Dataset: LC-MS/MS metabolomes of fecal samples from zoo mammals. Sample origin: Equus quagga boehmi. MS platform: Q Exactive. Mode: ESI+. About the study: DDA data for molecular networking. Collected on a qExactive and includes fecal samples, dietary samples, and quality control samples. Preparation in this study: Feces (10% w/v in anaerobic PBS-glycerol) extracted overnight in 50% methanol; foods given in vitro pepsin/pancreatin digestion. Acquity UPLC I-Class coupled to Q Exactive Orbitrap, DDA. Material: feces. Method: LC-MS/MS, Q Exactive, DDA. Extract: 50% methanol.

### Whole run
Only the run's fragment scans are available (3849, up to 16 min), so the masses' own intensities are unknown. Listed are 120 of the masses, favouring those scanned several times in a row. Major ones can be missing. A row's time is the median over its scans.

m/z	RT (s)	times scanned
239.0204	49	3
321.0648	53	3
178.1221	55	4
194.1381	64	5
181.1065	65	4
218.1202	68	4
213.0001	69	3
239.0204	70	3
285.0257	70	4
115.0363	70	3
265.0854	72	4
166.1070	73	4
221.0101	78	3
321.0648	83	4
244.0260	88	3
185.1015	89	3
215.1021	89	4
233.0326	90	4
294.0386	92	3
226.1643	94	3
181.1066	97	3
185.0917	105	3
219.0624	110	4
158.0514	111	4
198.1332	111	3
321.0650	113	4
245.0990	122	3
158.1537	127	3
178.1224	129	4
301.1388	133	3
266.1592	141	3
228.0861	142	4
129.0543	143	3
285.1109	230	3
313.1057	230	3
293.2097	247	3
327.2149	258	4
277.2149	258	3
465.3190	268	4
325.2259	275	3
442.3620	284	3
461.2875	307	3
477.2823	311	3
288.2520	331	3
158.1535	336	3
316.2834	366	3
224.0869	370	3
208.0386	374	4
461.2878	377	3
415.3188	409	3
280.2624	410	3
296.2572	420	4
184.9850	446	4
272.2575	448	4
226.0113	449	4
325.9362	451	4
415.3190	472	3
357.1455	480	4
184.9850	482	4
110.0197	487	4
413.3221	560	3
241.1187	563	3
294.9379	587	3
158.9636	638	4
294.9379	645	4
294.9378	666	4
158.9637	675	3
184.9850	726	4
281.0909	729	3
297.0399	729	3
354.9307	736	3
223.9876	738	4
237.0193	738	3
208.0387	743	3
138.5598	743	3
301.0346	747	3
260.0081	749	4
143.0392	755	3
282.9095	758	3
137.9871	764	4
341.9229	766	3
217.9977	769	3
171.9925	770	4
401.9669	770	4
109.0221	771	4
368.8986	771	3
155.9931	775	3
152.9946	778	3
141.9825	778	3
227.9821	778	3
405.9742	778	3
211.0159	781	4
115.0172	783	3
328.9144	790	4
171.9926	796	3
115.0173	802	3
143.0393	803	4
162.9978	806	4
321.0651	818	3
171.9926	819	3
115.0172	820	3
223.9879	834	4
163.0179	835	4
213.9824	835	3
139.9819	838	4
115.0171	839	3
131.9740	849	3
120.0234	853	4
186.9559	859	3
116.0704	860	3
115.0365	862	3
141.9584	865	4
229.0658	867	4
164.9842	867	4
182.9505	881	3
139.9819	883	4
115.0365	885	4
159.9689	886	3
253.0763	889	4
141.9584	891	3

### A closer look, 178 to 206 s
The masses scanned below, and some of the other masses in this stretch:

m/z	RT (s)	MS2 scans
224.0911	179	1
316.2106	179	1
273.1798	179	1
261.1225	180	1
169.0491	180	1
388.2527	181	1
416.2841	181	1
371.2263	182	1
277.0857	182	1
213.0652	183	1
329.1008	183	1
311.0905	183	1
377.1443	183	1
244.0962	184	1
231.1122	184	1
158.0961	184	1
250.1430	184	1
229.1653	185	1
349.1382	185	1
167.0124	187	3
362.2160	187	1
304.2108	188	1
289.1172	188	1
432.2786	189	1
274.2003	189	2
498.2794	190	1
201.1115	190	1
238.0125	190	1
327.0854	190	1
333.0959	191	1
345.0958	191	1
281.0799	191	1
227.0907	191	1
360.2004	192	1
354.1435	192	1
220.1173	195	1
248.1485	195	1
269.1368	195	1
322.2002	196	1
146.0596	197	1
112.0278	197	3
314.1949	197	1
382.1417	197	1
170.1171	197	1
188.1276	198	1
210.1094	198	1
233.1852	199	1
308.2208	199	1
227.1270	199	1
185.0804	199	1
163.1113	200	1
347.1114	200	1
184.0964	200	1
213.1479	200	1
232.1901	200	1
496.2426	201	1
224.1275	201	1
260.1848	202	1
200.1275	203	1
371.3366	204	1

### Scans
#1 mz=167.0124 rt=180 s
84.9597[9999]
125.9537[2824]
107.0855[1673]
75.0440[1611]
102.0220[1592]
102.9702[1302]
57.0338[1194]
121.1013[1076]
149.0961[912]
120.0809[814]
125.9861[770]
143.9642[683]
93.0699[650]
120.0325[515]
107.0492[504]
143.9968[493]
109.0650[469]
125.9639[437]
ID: Reads as inorganic or metal-containing ion. This scan alone may not settle the call.

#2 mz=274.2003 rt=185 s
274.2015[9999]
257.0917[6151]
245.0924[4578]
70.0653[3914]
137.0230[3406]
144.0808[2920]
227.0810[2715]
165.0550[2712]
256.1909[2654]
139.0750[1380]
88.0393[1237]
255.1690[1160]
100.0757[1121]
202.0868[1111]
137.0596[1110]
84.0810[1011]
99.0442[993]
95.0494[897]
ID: Best ion formula, uncertain: C14H28NO4+.

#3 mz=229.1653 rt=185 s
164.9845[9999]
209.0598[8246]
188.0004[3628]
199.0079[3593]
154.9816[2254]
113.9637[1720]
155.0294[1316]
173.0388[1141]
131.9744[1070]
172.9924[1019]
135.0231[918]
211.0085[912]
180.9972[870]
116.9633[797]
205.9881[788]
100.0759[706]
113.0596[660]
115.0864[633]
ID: Best ion formula, uncertain: C10H21N4O2+. This spectrum alone may not be enough to confirm it. Some main peaks are unassigned, so the spectrum may be mixed.

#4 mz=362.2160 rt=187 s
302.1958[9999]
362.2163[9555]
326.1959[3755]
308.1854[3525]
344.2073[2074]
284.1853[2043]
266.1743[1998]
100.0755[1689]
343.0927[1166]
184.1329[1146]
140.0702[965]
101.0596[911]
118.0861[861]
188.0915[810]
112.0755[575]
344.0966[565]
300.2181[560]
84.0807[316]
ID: C17H32NO7+; most likely C17H31NO7 as [M+H]+. No structure assigned.
Peak formulas, by exact mass: 362.2163: C17H32NO7+ precursor; 344.2073: C17H30NO6+ (H2O lost); 326.1959: C17H28NO5+ (2 H2O lost); 308.1854: C17H26NO4+ (3 H2O lost); 302.1958: C15H28NO5+ (C2H4O2 lost); 300.2181: C16H30NO4+ (CH2O3 lost); 284.1853: C15H26NO4+ (C2H6O3 lost); 266.1743: C15H24NO3+; 188.0915: C8H14NO4+ (C9H18O3 lost); 184.1329: C10H18NO2+ (C7H14O5 lost); 140.0702: C7H10NO2+; 118.0861: C5H12NO2+; 112.0755: C6H10NO+; 101.0596: C5H9O2+; 100.0755: C5H10NO+

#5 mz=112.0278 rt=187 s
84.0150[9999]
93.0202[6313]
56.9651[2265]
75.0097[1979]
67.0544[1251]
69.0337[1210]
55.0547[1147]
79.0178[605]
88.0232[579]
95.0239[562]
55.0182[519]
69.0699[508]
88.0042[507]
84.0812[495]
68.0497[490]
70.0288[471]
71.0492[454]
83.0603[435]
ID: Low-mass fragments fit 95.0239 C4H3N2O+, 55.0182 C3H3O+.

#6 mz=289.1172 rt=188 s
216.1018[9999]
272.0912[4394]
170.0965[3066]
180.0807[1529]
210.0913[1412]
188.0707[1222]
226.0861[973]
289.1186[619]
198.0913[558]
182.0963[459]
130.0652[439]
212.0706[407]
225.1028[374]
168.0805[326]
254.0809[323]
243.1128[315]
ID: [M+H]+ of C15H16N2O4; best candidate, uncertain: O=C(O)CCC1NC(C(=O)O)Cc2c1[nH]c1ccccc21. Class: Harmala alkaloids.
Peak formulas, by exact mass: 289.1186: C15H17N2O4+ precursor; 272.0912: C15H14NO4+ (NH3 lost); 226.0861: C14H12NO2+ (CH5NO2 lost); 216.1018: C13H14NO2+ (C2H3NO2 lost); 212.0706: C13H10NO2+ (C2H7NO2 lost); 210.0913: C14H12NO+ (CH5NO3 lost); 198.0913: C13H12NO+ (C2H5NO3 lost); 188.0707: C11H10NO2+ (C4H7NO2 lost); 182.0963: C13H12N+ (C2H5NO4 lost); 180.0807: C13H10N+ (C2H7NO4 lost); 170.0965: C12H12N+ (C3H5NO4 lost); 130.0652: C9H8N+ (C6H9NO4 lost)
Chance of each structure for C15H16N2O4 [M+H]+: 0.59 O=C(O)CCC1NC(C(=O)O)Cc2c1[nH]c1ccccc21; 0.04 O=C(O)CCC1(C(=O)O)NCCc2c1[nH]c1ccccc21; 0.37 other

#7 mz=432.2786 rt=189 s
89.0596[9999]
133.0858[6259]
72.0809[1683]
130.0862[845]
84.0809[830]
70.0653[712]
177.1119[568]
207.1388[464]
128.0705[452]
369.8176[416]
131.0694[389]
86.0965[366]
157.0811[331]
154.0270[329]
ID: [M+NH4]+ of C18H38O10, probably Nonaethylene glycol, OCCOCCOCCOCCOCCOCCOCCOCCOCCO. Class: Organooxygen compounds.
Peak formulas, by exact mass: 207.1388: C13H19O2+; 177.1119: C8H17O4+ from *CCOCCOCCOCCO; 133.0858: C6H13O3+ from *CCOCCOCCO; 89.0596: C4H9O2+ from *CCOCCO
Chance of each structure for C18H38O10 [M+NH4]+: 0.83 Nonaethylene glycol, OCCOCCOCCOCCOCCOCCOCCOCCOCCO; 0.17 other

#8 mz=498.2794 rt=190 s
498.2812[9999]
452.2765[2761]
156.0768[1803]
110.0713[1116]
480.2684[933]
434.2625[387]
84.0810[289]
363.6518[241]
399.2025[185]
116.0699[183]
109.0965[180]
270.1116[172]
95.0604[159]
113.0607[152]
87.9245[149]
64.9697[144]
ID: Best ion formula, uncertain: C24H40N3O8+. Class: Carboxylic acids and derivatives.
Peak formulas, by exact mass: 498.2812: C24H40N3O8+ precursor; 480.2684: C24H38N3O7+ (H2O lost); 452.2765: C23H38N3O6+ (CH2O2 lost); 399.2025: C20H31O8+ (C4H9N3 lost); 270.1116: C16H16NO3+; 156.0768: C6H10N3O2+; 116.0699: C5H10NO2+; 113.0607: C6H9O2+; 110.0713: C5H8N3+; 95.0604: C5H7N2+; 84.0810: C5H10N+

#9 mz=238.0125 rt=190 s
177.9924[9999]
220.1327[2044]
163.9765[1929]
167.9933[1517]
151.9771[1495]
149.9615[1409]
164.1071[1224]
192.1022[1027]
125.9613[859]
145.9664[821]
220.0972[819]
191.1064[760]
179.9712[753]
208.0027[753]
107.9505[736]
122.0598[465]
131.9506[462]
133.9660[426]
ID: Reads as inorganic or metal-containing ion. This scan alone may not settle the call.

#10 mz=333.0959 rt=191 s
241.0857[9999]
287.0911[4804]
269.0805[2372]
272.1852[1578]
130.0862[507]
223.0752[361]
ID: C17H17O7+; most likely C17H16O7 as [M+H]+. No structure assigned.
Peak formulas, by exact mass: 287.0911: C16H15O5+ (CH2O2 lost); 269.0805: C16H13O4+ (CH2O2 + H2O lost); 241.0857: C15H13O3+ (C2H4O4 lost)

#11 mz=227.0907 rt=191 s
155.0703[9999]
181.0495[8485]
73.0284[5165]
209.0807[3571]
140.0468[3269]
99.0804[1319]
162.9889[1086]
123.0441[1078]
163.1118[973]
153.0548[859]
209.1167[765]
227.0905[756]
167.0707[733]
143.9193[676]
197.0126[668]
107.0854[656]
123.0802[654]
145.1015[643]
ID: C11H15O5+; most likely C11H14O5 as [M+H]+. No structure assigned. Class: Organooxygen compounds.
Peak formulas, by exact mass: 227.0905: C11H15O5+ precursor; 209.0807: C11H13O4+ (H2O lost); 181.0495: C9H9O4+ (C2H6O lost); 167.0707: C9H11O3+ (C2H4O2 lost); 155.0703: C8H11O3+ (C3H4O2 lost); 153.0548: C8H9O3+ (C3H6O2 lost); 140.0468: C7H8O3+•; 123.0802: C8H11O+ (C3H4O4 lost); 123.0441: C7H7O2+ (C4H8O3 lost); 107.0854: C8H11+ (C3H4O5 lost); 99.0804: C6H11O+ (C5H4O4 lost); 73.0284: C3H5O2+ (C8H10O3 lost)
Chance of each structure for C11H14O5 [M+H]+: 0.44 COc1cc(C(=O)CCO)cc(OC)c1O; 0.03 COc1cc(C(=O)CCO)cc(CO)c1O; 0.53 other

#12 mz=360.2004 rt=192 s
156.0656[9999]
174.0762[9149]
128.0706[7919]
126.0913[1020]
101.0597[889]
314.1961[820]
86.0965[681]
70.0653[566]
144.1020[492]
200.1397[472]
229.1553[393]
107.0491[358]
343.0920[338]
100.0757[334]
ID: The ion is C17H30NO7+. Class: Carboxylic acids and derivatives.
Peak formulas, by exact mass: 314.1961: C16H28NO5+ (CH2O2 lost); 174.0762: C7H12NO4+ (C10H18O3 lost); 156.0656: C7H10NO3+; 144.1020: C7H14NO2+; 128.0706: C6H10NO2+; 126.0913: C7H12NO+; 101.0597: C5H9O2+; 86.0965: C5H12N+; 70.0653: C4H8N+

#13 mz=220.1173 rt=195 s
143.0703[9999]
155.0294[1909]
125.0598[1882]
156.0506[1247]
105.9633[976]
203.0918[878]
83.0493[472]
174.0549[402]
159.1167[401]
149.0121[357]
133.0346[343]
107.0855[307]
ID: C9H18NO5+; most likely C9H14O5 as [M+NH4]+. No structure assigned.
Peak formulas, by exact mass: 203.0918: C9H15O5+ (NH3 lost); 143.0703: C7H11O3+ (C2H7NO2 lost); 125.0598: C7H9O2+; 83.0493: C5H7O+ (C4H11NO4 lost)

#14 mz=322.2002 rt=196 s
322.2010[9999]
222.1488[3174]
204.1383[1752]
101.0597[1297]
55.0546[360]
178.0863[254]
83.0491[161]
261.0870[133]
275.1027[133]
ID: The ion is C18H28NO4+.
Peak formulas, by exact mass: 322.2010: C18H28NO4+ precursor; 222.1488: C13H20NO2+ (C5H8O2 lost); 204.1383: C13H18NO+ (C5H10O3 lost); 178.0863: C10H12NO2+ (C8H16O2 lost); 101.0597: C5H9O2+; 83.0491: C5H7O+; 55.0546: C4H7+

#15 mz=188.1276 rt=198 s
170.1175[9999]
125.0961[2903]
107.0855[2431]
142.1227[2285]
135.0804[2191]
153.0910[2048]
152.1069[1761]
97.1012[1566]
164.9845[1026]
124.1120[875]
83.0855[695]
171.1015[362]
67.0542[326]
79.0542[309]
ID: [M+H]+ of C9H17NO3; best candidate, uncertain: 9-amino-9-oxononanoic acid, NC(=O)CCCCCCCC(=O)O. Class: Fatty Acyls.
Peak formulas, by exact mass: 170.1175: C9H16NO2+ (H2O lost); 153.0910: C9H13O2+ (H2O + NH3 lost); 152.1069: C9H14NO+ (2 H2O lost); 142.1227: C8H16NO+ (CH2O2 lost); 135.0804: C9H11O+ (2 H2O + NH3 lost); 125.0961: C8H13O+ (CH5NO2 lost); 124.1120: C8H14N+ (CH2O2 + H2O lost); 107.0855: C8H11+; 97.1012: C7H13+ (C2H5NO3 lost); 83.0855: C6H11+ (C3H7NO3 lost)
Chance of each structure for C9H17NO3 [M+H]+: 0.53 9-amino-9-oxononanoic acid, NC(=O)CCCCCCCC(=O)O; 0.07 8-amino-7-oxononanoic acid, CC(N)C(=O)CCCCCC(=O)O; 0.05 8-amino-2-methyl-8-oxooctanoic acid, CC(CCCCCC(N)=O)C(=O)O; 0.35 other

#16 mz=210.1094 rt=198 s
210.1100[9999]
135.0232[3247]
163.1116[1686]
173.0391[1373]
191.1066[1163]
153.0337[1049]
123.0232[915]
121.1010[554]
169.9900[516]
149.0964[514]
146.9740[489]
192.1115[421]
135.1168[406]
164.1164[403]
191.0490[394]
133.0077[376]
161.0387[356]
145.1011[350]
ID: Elutes with scan 15, and together they fit one molecule, C9H17NO3, as [M+H]+ there and [M+Na]+ here. The ion is then C9H17NNaO3+.

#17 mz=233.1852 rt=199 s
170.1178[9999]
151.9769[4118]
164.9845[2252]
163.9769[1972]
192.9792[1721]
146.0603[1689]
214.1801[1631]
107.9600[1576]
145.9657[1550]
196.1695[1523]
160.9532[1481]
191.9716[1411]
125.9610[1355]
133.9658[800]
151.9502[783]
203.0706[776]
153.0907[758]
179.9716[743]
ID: Best ion formula, uncertain: C11H25N2O3+. This ion alone may not settle the call. Some main peaks are unassigned, so the spectrum may be mixed.

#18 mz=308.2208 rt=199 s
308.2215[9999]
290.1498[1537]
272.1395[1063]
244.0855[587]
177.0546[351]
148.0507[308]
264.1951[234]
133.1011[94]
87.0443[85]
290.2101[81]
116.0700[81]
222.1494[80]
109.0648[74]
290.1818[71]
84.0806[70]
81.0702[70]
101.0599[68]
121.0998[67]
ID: The ion is C18H30NO3+. This scan alone may not settle the call.

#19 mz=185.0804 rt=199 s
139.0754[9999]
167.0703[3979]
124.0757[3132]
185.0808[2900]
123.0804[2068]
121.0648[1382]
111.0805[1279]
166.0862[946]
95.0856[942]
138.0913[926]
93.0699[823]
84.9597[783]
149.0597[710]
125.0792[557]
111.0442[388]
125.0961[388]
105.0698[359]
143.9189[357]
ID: C9H13O4+; most likely C9H12O4 as [M+H]+. No structure assigned.
Peak formulas, by exact mass: 185.0808: C9H13O4+ precursor; 167.0703: C9H11O3+ (H2O lost); 149.0597: C9H9O2+ (2 H2O lost); 139.0754: C8H11O2+ (CH2O2 lost); 123.0804: C8H11O+ (CH2O3 lost); 121.0648: C8H9O+ (CH2O2 + H2O lost); 111.0805: C7H11O+ (C2H2O3 lost); 95.0856: C7H11+ (C2H2O4 lost); 93.0699: C7H9+ (C2H4O4 lost)

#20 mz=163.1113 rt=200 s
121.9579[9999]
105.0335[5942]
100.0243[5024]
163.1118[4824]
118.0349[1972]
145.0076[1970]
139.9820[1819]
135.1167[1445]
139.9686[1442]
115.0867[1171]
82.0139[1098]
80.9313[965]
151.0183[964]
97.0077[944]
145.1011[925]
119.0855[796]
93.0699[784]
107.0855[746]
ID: The ion is C11H15O+. May be an in-source fragment. Some main peaks are unassigned, so the spectrum may be mixed.

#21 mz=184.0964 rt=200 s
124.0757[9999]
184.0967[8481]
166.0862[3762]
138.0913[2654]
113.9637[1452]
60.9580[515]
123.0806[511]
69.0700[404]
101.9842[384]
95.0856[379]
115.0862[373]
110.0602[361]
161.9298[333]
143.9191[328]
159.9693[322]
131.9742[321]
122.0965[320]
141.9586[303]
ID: C9H14NO3+; most likely C9H13NO3 as [M+H]+. No structure assigned.
Peak formulas, by exact mass: 184.0967: C9H14NO3+ precursor; 166.0862: C9H12NO2+ (H2O lost); 138.0913: C8H12NO+ (CH2O2 lost); 124.0757: C7H10NO+ (C2H4O2 lost); 123.0806: C8H11O+ (CH3NO2 lost); 69.0700: C5H9+ (C4H5NO3 lost)

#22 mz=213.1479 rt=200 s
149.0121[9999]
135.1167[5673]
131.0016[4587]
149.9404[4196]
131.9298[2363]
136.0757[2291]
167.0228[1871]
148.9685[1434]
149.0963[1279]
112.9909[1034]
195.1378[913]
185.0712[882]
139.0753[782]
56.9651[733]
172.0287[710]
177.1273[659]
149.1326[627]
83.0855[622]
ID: C12H21O3+; most likely C12H20O3 as [M+H]+. No structure assigned. Some main peaks are unassigned, so the spectrum may be mixed.

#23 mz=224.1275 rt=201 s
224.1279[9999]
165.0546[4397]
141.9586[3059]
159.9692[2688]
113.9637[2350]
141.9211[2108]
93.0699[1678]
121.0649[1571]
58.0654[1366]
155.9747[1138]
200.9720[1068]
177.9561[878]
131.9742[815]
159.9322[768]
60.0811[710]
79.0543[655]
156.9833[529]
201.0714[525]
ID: The ion is C12H18NO3+. This scan alone may not settle the call.

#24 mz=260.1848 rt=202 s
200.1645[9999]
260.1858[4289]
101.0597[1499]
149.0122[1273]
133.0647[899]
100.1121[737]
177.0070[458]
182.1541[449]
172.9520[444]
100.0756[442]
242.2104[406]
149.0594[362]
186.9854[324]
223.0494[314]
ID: The ion is C13H26NO4+.
Peak formulas, by exact mass: 260.1858: C13H26NO4+ precursor; 200.1645: C11H22NO2+ (C2H4O2 lost); 182.1541: C11H20NO+ (C2H6O3 lost); 133.0647: C9H9O+; 101.0597: C5H9O2+ (C8H17NO2 lost); 100.1121: C6H14N+ (C7H12O4 lost); 100.0756: C5H10NO+ (C8H16O3 lost)

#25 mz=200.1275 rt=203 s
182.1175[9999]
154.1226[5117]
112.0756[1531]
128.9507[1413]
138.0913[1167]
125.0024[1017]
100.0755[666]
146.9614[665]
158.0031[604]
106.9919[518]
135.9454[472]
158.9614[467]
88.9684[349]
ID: C10H18NO3+; most likely C10H17NO3 as [M+H]+. No structure assigned.
Peak formulas, by exact mass: 182.1175: C10H16NO2+ (H2O lost); 154.1226: C9H16NO+ (CH2O2 lost); 138.0913: C8H12NO+ (C2H6O2 lost); 112.0756: C6H10NO+ (C4H8O2 lost); 100.0755: C5H10NO+ (C5H8O2 lost)
Chance of each structure for C10H17NO3 [M+H]+: 0.48 5-(2-oxopiperidin-1-yl)pentanoic acid, O=C(O)CCCCN1CCCCC1=O; 0.52 other

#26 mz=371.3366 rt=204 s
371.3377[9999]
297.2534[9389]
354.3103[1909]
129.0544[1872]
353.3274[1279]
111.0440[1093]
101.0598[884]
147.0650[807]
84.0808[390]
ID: Best ion formula, uncertain: C20H43N4O2+.
Peak formulas, by exact mass: 371.3377: C20H43N4O2+ precursor; 354.3103: C20H40N3O2+ (NH3 lost); 353.3274: C20H41N4O+ (H2O lost); 297.2534: C17H33N2O2+ (C3H10N2 lost); 111.0440: C6H7O2+; 101.0598: C5H9O2+; 84.0808: C5H10N+

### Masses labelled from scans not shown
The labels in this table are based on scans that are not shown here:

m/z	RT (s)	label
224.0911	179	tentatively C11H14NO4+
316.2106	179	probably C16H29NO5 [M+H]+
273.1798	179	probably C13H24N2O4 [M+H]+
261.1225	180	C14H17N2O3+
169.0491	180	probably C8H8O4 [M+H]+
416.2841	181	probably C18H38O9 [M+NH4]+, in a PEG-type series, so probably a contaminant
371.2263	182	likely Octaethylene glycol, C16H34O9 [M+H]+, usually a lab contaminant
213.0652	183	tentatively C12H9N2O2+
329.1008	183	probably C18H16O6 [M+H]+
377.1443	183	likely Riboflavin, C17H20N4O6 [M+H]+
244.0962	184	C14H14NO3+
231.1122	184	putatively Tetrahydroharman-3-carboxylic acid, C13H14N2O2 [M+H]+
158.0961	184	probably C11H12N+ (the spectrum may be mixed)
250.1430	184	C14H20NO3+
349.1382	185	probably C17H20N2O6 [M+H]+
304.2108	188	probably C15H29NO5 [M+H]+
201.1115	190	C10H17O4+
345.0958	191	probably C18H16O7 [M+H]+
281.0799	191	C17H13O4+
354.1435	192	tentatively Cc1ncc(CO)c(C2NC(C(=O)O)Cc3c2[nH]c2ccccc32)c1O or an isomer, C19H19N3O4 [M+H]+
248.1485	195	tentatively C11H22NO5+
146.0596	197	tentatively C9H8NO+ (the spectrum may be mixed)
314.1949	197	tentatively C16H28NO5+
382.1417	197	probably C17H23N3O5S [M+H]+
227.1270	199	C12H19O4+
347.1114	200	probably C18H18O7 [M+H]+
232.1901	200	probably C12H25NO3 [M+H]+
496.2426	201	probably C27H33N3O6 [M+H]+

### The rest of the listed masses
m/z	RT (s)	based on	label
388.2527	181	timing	probably [M+NH4]+ of the molecule that gives 371.2263 (likely Octaethylene glycol), usually a lab contaminant
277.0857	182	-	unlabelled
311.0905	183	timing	probably [M+H-H2O]+ of the molecule that gives 329.1008 (C18H16O6)
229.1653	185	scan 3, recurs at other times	tentatively C10H21N4O2+ (the spectrum may be mixed) (perhaps background, or a peak's tail)
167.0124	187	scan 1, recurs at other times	probably an inorganic or metal-containing ion (perhaps background, or a peak's tail)
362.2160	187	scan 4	probably C17H31NO7 [M+H]+
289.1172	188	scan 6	tentatively O=C(O)CCC1NC(C(=O)O)Cc2c1[nH]c1ccccc21, C15H16N2O4 [M+H]+
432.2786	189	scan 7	likely Nonaethylene glycol, C18H38O10 [M+NH4]+, usually a lab contaminant
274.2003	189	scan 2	tentatively C14H28NO4+
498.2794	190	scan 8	tentatively C24H40N3O8+
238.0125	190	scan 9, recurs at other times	probably an inorganic or metal-containing ion (perhaps background, or a peak's tail)
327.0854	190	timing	probably [M+H-H2O]+ of the molecule that gives 345.0958 (C18H16O7)
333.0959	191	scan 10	probably C17H16O7 [M+H]+
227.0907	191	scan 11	probably C11H14O5 [M+H]+
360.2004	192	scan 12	C17H30NO7+
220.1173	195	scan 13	probably C9H14O5 [M+NH4]+
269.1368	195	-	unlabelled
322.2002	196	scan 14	C18H28NO4+
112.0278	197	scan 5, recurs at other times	unlabelled (perhaps background, or a peak's tail)
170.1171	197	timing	probably [M+H-H2O]+ of the molecule that gives 188.1276 (tentatively 9-amino-9-oxononanoic acid)
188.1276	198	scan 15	tentatively 9-amino-9-oxononanoic acid, C9H17NO3 [M+H]+
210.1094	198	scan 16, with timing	probably [M+Na]+ of the molecule that gives 188.1276 (tentatively 9-amino-9-oxononanoic acid)
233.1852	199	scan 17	tentatively C11H25N2O3+ (the spectrum may be mixed)
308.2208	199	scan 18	probably C18H30NO3+
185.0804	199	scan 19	probably C9H12O4 [M+H]+
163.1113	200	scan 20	probably C11H15O+ (the spectrum may be mixed)
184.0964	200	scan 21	probably C9H13NO3 [M+H]+
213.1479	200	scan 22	probably C12H20O3 [M+H]+ (the spectrum may be mixed)
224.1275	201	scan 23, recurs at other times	probably C12H18NO3+ (perhaps background, or a peak's tail)
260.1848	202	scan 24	C13H26NO4+
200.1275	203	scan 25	probably C10H17NO3 [M+H]+
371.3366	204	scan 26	tentatively C20H43N4O2+

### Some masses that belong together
- At 182 s, 2 masses probably come from one molecule, likely Octaethylene glycol (C16H34O9), usually a lab contaminant: 371.2263 [M+H]+ and 388.2527 [M+NH4]+.
- At 183 s, 2 masses probably come from one molecule, C18H16O6: 329.1008 [M+H]+ and 311.0905 [M+H-H2O]+.
- At 191 s, 2 masses probably come from one molecule, C18H16O7: 345.0958 [M+H]+ and 327.0854 [M+H-H2O]+.
- At 198 s, 3 masses probably come from one molecule, tentatively 9-amino-9-oxononanoic acid (C9H17NO3): 188.1276 [M+H]+, 210.1094 [M+Na]+ and 170.1171 [M+H-H2O]+.